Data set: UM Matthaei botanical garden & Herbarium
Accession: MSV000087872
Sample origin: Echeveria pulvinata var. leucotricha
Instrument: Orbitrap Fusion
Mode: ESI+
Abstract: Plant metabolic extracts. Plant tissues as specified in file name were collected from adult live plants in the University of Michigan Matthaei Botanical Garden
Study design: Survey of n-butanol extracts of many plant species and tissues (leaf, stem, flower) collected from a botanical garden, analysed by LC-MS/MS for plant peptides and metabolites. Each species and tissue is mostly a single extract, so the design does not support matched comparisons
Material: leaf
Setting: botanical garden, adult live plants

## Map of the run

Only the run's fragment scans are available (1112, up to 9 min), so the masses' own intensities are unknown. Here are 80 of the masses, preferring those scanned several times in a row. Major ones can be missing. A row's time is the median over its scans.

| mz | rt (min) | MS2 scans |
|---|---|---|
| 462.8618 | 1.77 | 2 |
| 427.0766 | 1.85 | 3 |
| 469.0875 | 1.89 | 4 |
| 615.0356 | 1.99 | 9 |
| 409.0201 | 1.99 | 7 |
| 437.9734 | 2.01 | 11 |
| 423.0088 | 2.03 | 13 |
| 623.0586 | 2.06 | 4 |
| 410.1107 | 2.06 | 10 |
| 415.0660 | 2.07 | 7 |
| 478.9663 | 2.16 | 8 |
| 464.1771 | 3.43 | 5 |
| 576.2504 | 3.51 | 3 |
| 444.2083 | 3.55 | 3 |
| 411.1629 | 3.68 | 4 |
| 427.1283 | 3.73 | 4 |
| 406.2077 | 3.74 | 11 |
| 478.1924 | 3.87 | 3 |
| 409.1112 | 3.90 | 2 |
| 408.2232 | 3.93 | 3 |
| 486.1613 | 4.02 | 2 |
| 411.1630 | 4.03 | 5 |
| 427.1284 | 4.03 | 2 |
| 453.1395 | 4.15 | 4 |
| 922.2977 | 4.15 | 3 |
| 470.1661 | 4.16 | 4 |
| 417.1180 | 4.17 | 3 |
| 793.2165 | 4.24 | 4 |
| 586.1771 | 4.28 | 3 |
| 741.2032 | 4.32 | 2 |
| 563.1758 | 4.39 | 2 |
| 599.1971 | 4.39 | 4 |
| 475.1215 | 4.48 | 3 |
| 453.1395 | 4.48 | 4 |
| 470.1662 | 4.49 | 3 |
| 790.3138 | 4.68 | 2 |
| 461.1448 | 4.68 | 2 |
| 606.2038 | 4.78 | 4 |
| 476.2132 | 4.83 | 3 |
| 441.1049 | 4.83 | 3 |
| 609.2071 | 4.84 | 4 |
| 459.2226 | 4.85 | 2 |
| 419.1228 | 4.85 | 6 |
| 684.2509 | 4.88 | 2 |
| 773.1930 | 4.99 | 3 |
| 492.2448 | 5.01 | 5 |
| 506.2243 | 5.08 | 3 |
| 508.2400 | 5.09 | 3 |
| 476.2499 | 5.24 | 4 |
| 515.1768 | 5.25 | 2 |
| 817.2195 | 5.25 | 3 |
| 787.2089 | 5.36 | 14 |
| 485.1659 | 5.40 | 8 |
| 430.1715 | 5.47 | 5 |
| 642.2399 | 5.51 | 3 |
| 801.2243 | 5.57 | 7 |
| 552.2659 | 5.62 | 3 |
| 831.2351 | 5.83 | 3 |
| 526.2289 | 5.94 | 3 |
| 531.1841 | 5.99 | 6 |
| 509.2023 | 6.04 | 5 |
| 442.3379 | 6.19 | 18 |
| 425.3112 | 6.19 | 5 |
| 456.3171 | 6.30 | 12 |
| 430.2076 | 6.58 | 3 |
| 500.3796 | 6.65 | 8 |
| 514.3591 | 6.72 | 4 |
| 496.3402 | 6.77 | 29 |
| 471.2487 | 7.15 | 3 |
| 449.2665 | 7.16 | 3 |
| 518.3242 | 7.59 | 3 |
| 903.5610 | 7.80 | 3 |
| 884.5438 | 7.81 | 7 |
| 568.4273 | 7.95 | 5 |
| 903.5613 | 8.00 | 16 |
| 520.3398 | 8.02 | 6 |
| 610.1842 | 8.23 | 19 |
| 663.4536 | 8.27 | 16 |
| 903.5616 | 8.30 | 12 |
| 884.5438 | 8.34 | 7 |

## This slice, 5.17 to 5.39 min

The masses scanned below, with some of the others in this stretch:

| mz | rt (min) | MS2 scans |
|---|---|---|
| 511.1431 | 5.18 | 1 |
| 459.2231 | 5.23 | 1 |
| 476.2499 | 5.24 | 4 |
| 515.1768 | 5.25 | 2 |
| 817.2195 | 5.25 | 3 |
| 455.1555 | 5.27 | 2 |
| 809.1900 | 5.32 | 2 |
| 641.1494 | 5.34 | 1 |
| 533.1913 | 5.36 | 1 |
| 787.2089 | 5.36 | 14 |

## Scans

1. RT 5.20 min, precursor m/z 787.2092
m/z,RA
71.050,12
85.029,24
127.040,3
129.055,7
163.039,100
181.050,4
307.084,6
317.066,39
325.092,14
Ion formula C37H39O19+; adduct and structure open. Likely class: Flavonoids.
Annotated peaks: 325.092 C15H17O8+; 317.066 C16H13O7+; 181.050 C9H9O4+; 163.039 C9H7O3+; 129.055 C6H9O3+; 85.029 C4H5O2+; 71.050 C4H7O+

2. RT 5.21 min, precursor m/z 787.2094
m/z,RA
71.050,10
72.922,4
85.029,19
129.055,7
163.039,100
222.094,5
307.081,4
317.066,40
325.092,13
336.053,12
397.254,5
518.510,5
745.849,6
Likely formula C37H38O19 ([M+H]+, ion C37H39O19+). Likely class: Flavonoids.
Annotated peaks: 397.254 C29H33O+; 325.092 C15H17O8+; 317.066 C16H13O7+; 307.081 C15H15O7+; 163.039 C9H7O3+; 129.055 C6H9O3+; 85.029 C4H5O2+; 71.050 C4H7O+

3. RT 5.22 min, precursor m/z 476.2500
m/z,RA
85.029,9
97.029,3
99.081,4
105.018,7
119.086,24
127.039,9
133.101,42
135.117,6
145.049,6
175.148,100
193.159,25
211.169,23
Likely formula C22H34O10 ([M+NH4]+, ion C22H38NO10+).
Chance of each structure for C22H34O10 [M+NH4]+: 38% CC1=CC(=O)CC(C)(C)C1CCC(C)OC1OC(COC(=O)CC(=O)O)C(O)C(O)C1O; 4% CC(=O)CCC1=C(C)CC(OC2OC(COC(=O)CC(=O)O)C(O)C(O)C2O)CC1(C)C (in silico); 58% something else
Annotated peaks: 211.169 C13H23O2+; 193.159 C13H21O+; 175.148 C13H19+; 145.049 C6H9O4+; 135.117 C10H15+; 133.101 C10H13+; 127.039 C6H7O3+; 119.086 C9H11+; 105.018 C3H5O4+; 99.081 C6H11O+; 85.029 C4H5O2+

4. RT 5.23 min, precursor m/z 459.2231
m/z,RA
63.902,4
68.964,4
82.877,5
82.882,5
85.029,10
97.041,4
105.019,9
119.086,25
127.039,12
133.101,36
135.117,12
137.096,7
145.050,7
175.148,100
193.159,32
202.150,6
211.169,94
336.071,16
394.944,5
Elutes with scan 3, and together they fit one molecule, C22H34O10, as [M+NH4]+ there and [M+H]+ here. Tentatively CC1=CC(=O)CC(C)(C)C1CCC(C)OC1OC(COC(=O)CC(=O)O)C(O)C(O)C1O or a related isomer (C22H34O10, [M+H]+). Likely class: Fatty Acyls.
Annotated peaks: 211.169 C13H23O2+; 193.159 C13H21O+; 175.148 C13H19+; 145.050 C6H9O4+; 137.096 C9H13O+; 135.117 C10H15+; 133.101 C10H13+; 127.039 C6H7O3+; 119.086 C9H11+; 105.019 C3H5O4+; 85.029 C4H5O2+

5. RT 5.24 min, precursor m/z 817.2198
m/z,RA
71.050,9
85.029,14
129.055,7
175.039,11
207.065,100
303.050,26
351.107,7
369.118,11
Ion formula C38H41O20+; adduct and structure open.
Annotated peaks: 369.118 C17H21O9+; 207.065 C11H11O4+; 175.039 C10H7O3+; 129.055 C6H9O3+; 85.029 C4H5O2+; 71.050 C4H7O+

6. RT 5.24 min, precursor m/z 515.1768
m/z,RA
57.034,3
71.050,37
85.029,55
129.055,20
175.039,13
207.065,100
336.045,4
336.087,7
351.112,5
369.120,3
Best ion formula, uncertain: C23H31O13+.
Annotated peaks: 207.065 C11H11O4+; 175.039 C10H7O3+; 129.055 C6H9O3+; 85.029 C4H5O2+; 71.050 C4H7O+

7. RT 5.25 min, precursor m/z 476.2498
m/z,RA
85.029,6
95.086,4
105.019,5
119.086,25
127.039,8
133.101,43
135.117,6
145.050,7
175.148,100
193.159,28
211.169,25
Comes out with scan 4, and the two masses fit one molecule, C22H34O10, as [M+H]+ there and [M+NH4]+ here. The ion is then C22H38NO10+.
Chance of each structure for C22H34O10 [M+NH4]+: 38% CC1=CC(=O)CC(C)(C)C1CCC(C)OC1OC(COC(=O)CC(=O)O)C(O)C(O)C1O; 4% CC(=O)CCC1=C(C)CC(OC2OC(COC(=O)CC(=O)O)C(O)C(O)C2O)CC1(C)C (in silico); 58% something else
Annotated peaks: 211.169 C13H23O2+; 193.159 C13H21O+; 175.148 C13H19+; 145.050 C6H9O4+; 135.117 C10H15+; 133.101 C10H13+; 127.039 C6H7O3+; 119.086 C9H11+; 105.019 C3H5O4+; 85.029 C4H5O2+

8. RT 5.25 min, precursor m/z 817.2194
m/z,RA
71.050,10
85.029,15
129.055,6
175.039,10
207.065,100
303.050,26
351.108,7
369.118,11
Ion formula C38H41O20+; adduct and structure open.
Annotated peaks: 351.108 C17H19O8+; 303.050 C15H11O7+; 207.065 C11H11O4+; 175.039 C10H7O3+; 129.055 C6H9O3+; 85.029 C4H5O2+; 71.050 C4H7O+

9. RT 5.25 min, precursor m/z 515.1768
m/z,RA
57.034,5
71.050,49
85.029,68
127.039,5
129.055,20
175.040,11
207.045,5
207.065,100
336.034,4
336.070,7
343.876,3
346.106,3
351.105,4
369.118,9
Best ion formula, uncertain: C23H31O13+.
Annotated peaks: 369.118 C17H21O9+ (C6H10O4 lost); 207.065 C11H11O4+; 175.040 C10H7O3+; 129.055 C6H9O3+; 127.039 C6H7O3+; 85.029 C4H5O2+; 71.050 C4H7O+; 57.034 C3H5O+

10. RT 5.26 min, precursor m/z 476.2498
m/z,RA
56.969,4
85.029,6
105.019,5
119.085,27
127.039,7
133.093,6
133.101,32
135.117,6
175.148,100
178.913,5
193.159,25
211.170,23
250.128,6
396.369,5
Comes out with scan 4, and together they fit one molecule, C22H34O10, as [M+H]+ there and [M+NH4]+ here. That would make the ion C22H38NO10+.
Chance of each structure for C22H34O10 [M+NH4]+: 38% CC1=CC(=O)CC(C)(C)C1CCC(C)OC1OC(COC(=O)CC(=O)O)C(O)C(O)C1O; 4% CC(=O)CCC1=C(C)CC(OC2OC(COC(=O)CC(=O)O)C(O)C(O)C2O)CC1(C)C (in silico); 58% something else
Annotated peaks: 250.128 C10H20NO6+; 211.170 C13H23O2+; 193.159 C13H21O+; 175.148 C13H19+; 135.117 C10H15+; 133.101 C10H13+; 127.039 C6H7O3+; 119.085 C9H11+; 105.019 C3H5O4+; 85.029 C4H5O2+

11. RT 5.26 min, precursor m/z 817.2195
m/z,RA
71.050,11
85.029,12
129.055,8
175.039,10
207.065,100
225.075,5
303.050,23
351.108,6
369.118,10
Ion formula C38H41O20+; adduct and structure open.
Annotated peaks: 369.118 C17H21O9+; 351.108 C17H19O8+; 303.050 C15H11O7+; 225.075 C11H13O5+; 207.065 C11H11O4+; 175.039 C10H7O3+; 129.055 C6H9O3+; 85.029 C4H5O2+; 71.050 C4H7O+

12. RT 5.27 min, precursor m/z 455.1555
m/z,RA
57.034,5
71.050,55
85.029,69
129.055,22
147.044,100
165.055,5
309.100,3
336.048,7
Ion formula C21H27O11+; adduct and structure open.
Chance of each structure for C21H28O12 [M+H-H2O]+: 13% CC1OC(OCC2OC(OC(=O)C=Cc3ccc(O)cc3)C(O)C(O)C2O)C(O)C(O)C1O; 87% something else
Annotated peaks: 165.055 C9H9O3+; 147.044 C9H7O2+; 129.055 C6H9O3+; 85.029 C4H5O2+; 71.050 C4H7O+; 57.034 C3H5O+

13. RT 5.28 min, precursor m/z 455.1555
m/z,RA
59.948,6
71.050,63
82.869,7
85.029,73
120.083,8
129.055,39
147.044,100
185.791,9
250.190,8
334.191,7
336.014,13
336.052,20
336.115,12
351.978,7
Ion formula C21H27O11+; adduct and structure open.
Chance of each structure for C21H28O12 [M+H-H2O]+: 13% CC1OC(OCC2OC(OC(=O)C=Cc3ccc(O)cc3)C(O)C(O)C2O)C(O)C(O)C1O; 87% something else
Annotated peaks: 147.044 C9H7O2+; 129.055 C6H9O3+; 85.029 C4H5O2+; 71.050 C4H7O+

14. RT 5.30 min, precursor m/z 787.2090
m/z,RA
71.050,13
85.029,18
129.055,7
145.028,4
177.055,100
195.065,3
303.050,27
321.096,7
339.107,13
Likely formula C37H38O19 ([M+H]+, ion C37H39O19+).
Chance of each structure for C37H38O19 [M+H]+: 7% COc1cc(C=CC(=O)OCC2OC(Oc3c(-c4ccc(O)c(O)c4)oc4cc(O)cc(O)c4c3=O)C(OC3OC(C)C(O)C(O)C3O)C(O)C2O)ccc1O (in silico); 4% COc1cc(C=CC(=O)OC2C(COC3OC(C)C(O)C(O)C3O)OC(Oc3c(-c4ccc(O)c(O)c4)oc4cc(O)cc(O)c4c3=O)C(O)C2O)ccc1O (in silico); 89% something else
Annotated peaks: 303.050 C15H11O7+; 177.055 C10H9O3+; 129.055 C6H9O3+; 85.029 C4H5O2+; 71.050 C4H7O+

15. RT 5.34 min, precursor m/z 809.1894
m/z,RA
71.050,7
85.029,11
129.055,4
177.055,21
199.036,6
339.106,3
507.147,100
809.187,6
Appears at about the same time as scan 2, and together they fit one molecule, C37H38O19, as [M+H]+ there and [M+Na]+ here. The ion is then C37H38NaO19+.
Chance of each structure for C37H38O19 [M+Na]+: 18% COc1cc(C=CC(=O)OCC2OC(OC3C(Oc4c(-c5ccc(O)c(O)c5)oc5cc(O)cc(O)c5c4=O)OC(C)C(O)C3O)C(O)C(O)C2O)ccc1O; 7% COc1cc(C=CC(=O)OC2C(Oc3c(-c4ccc(O)c(O)c4)oc4cc(O)cc(O)c4c3=O)OC(COC3OC(C)C(O)C(O)C3O)C(O)C2O)ccc1O; 4% COc1cc(C=CC(=O)OCC2OC(Oc3c(-c4ccc(O)c(O)c4)oc4cc(O)cc(O)c4c3=O)C(OC3OC(C)C(O)C(O)C3O)C(O)C2O)ccc1O (in silico); 71% something else
Annotated peaks: 809.187 C37H38NaO19+ precursor; 507.147 C22H28NaO12+; 177.055 C10H9O3+; 129.055 C6H9O3+; 85.029 C4H5O2+; 71.050 C4H7O+

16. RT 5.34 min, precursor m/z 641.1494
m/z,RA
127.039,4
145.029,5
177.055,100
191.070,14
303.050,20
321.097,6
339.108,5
Ion formula C31H29O15+; adduct and structure open. Likely class: Flavonoids.
Annotated peaks: 339.108 C16H19O8+; 321.097 C16H17O7+; 191.070 C11H11O3+; 177.055 C10H9O3+; 145.029 C9H5O2+

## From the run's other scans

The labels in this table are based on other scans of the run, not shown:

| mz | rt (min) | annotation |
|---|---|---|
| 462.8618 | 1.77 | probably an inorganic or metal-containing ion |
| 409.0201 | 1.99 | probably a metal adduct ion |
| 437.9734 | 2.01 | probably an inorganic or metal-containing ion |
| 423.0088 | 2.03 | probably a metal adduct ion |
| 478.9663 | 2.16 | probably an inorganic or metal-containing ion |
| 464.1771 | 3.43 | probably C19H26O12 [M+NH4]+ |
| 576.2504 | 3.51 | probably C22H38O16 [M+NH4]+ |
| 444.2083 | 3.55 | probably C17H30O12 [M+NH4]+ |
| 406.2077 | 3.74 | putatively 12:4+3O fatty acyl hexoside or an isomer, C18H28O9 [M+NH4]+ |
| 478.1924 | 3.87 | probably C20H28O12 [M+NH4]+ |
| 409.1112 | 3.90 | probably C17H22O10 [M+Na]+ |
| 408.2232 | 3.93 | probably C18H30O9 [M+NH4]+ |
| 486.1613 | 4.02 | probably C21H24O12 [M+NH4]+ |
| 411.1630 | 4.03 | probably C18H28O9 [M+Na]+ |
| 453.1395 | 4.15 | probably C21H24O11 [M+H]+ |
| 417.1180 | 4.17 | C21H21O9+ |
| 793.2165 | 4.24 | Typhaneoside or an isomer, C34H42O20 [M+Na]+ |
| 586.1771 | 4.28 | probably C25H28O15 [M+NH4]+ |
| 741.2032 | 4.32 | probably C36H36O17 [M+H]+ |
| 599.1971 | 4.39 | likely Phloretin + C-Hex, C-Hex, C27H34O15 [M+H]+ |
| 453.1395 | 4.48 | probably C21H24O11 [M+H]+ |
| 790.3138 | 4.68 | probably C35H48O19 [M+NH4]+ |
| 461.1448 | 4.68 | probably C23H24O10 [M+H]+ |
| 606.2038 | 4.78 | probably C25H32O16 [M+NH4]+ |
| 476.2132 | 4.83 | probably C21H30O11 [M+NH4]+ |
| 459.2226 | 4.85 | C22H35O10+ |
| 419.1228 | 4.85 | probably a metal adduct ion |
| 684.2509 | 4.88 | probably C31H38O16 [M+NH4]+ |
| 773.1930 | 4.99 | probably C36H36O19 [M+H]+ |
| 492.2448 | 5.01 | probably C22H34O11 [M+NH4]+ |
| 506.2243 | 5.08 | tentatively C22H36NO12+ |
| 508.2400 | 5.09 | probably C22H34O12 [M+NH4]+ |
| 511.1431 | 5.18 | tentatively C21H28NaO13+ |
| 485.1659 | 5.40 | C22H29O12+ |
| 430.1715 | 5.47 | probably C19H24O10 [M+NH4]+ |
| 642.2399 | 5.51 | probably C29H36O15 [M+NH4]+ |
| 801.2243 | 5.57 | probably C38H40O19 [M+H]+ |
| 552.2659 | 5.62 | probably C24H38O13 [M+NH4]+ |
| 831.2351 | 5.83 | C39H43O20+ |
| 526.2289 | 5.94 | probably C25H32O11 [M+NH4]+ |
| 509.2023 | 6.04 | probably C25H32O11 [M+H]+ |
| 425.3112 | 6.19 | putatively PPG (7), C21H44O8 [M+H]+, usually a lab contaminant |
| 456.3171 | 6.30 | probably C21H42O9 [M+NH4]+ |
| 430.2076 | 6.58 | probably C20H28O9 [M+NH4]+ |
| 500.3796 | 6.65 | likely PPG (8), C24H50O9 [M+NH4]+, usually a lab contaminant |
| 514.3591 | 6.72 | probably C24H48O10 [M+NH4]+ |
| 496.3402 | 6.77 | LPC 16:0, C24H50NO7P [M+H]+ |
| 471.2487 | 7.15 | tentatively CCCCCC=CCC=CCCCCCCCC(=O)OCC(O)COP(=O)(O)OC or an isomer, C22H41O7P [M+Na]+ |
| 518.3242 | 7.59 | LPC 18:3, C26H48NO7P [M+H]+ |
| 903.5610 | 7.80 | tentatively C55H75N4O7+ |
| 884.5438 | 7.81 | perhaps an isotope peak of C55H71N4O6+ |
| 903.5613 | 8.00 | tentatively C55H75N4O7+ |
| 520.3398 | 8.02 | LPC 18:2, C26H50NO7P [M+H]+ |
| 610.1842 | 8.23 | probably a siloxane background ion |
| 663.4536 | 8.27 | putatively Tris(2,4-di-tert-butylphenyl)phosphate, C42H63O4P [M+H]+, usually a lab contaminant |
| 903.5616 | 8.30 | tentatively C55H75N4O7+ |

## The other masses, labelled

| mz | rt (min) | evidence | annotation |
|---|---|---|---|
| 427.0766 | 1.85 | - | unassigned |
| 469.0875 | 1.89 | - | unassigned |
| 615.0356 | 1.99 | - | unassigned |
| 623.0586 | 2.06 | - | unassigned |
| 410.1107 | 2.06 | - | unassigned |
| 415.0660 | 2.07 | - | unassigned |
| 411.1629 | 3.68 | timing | probably [M+Na]+ of the molecule that gives 406.2077 (putatively 12:4+3O fatty acyl hexoside or an isomer) |
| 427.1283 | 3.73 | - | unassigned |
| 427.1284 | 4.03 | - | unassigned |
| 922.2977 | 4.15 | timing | probably [2M+NH4]+ of the molecule that gives 453.1395 (C21H24O11) |
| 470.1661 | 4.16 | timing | probably [M+NH4]+ of the molecule that gives 453.1395 (C21H24O11) |
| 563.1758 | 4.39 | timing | probably [M+H-2H2O]+ of the molecule that gives 599.1971 (likely Phloretin + C-Hex, C-Hex) |
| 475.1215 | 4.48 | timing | probably [M+Na]+ of the molecule that gives 453.1395 (C21H24O11) |
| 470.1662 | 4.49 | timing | probably [M+NH4]+ of the molecule that gives 453.1395 (C21H24O11) |
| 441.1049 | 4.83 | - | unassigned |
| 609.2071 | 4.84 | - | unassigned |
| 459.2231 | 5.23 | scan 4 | tentatively CC1=CC(=O)CC(C)(C)C1CCC(C)OC1OC(COC(=O)CC(=O)O)C(O)C(O)C1O or an isomer, C22H34O10 [M+H]+ |
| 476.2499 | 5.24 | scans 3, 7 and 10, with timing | probably [M+NH4]+ of the molecule that gives 459.2231 (C22H34O10) |
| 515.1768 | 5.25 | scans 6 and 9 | tentatively C23H31O13+ |
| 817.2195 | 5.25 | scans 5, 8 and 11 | C38H41O20+ |
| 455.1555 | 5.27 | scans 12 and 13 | C21H27O11+ |
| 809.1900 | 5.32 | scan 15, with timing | probably [M+Na]+ of the molecule that gives 787.2089 (C37H38O19) |
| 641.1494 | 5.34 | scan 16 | C31H29O15+ |
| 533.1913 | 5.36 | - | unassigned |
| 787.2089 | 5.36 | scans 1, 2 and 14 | probably C37H38O19 [M+H]+ |
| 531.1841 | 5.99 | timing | probably [M+Na]+ of the molecule that gives 509.2023 (C25H32O11) |
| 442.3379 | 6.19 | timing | probably [M+NH4]+ of the molecule that gives 425.3112 (putatively PPG (7)), usually a lab contaminant |
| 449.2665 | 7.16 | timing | probably [M+H]+ of the molecule that gives 471.2487 (tentatively CCCCCC=CCC=CCCCCCCCC(=O)OCC(O)COP(=O)(O)OC or an isomer) |
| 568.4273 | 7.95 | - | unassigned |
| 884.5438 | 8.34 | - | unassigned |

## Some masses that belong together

- At 3.74 min, 2 masses probably come from one molecule, putatively 12:4+3O fatty acyl hexoside or an isomer (C18H28O9): 406.2077 [M+NH4]+ and 411.1629 [M+Na]+.
- At 4.15 min, 3 masses probably come from one molecule, C21H24O11: 453.1395 [M+H]+, 470.1661 [M+NH4]+ and 922.2977 [2M+NH4]+.
- At 4.39 min, 2 masses probably come from one molecule, likely Phloretin + C-Hex, C-Hex (C27H34O15): 599.1971 [M+H]+ and 563.1758 [M+H-2H2O]+.
- At 4.48 min, 3 masses probably come from one molecule, C21H24O11: 453.1395 [M+H]+, 475.1215 [M+Na]+ and 470.1662 [M+NH4]+.
- At 5.23 min, 2 masses probably come from one molecule, tentatively CC1=CC(=O)CC(C)(C)C1CCC(C)OC1OC(COC(=O)CC(=O)O)C(O)C(O)C1O or an isomer (C22H34O10): 459.2231 [M+H]+ and 476.2499 [M+NH4]+.
- At 5.36 min, 2 masses probably come from one molecule, C37H38O19: 787.2089 [M+H]+ and 809.1900 [M+Na]+.
- At 6.04 min, 2 masses probably come from one molecule, C25H32O11: 509.2023 [M+H]+ and 531.1841 [M+Na]+.
- At 6.19 min, 2 masses probably come from one molecule, putatively PPG (7) (C21H44O8), usually a lab contaminant: 425.3112 [M+H]+ and 442.3379 [M+NH4]+.
- At 7.15 min, 2 masses probably come from one molecule, tentatively CCCCCC=CCC=CCCCCCCCC(=O)OCC(O)COP(=O)(O)OC or an isomer (C22H41O7P): 471.2487 [M+Na]+ and 449.2665 [M+H]+.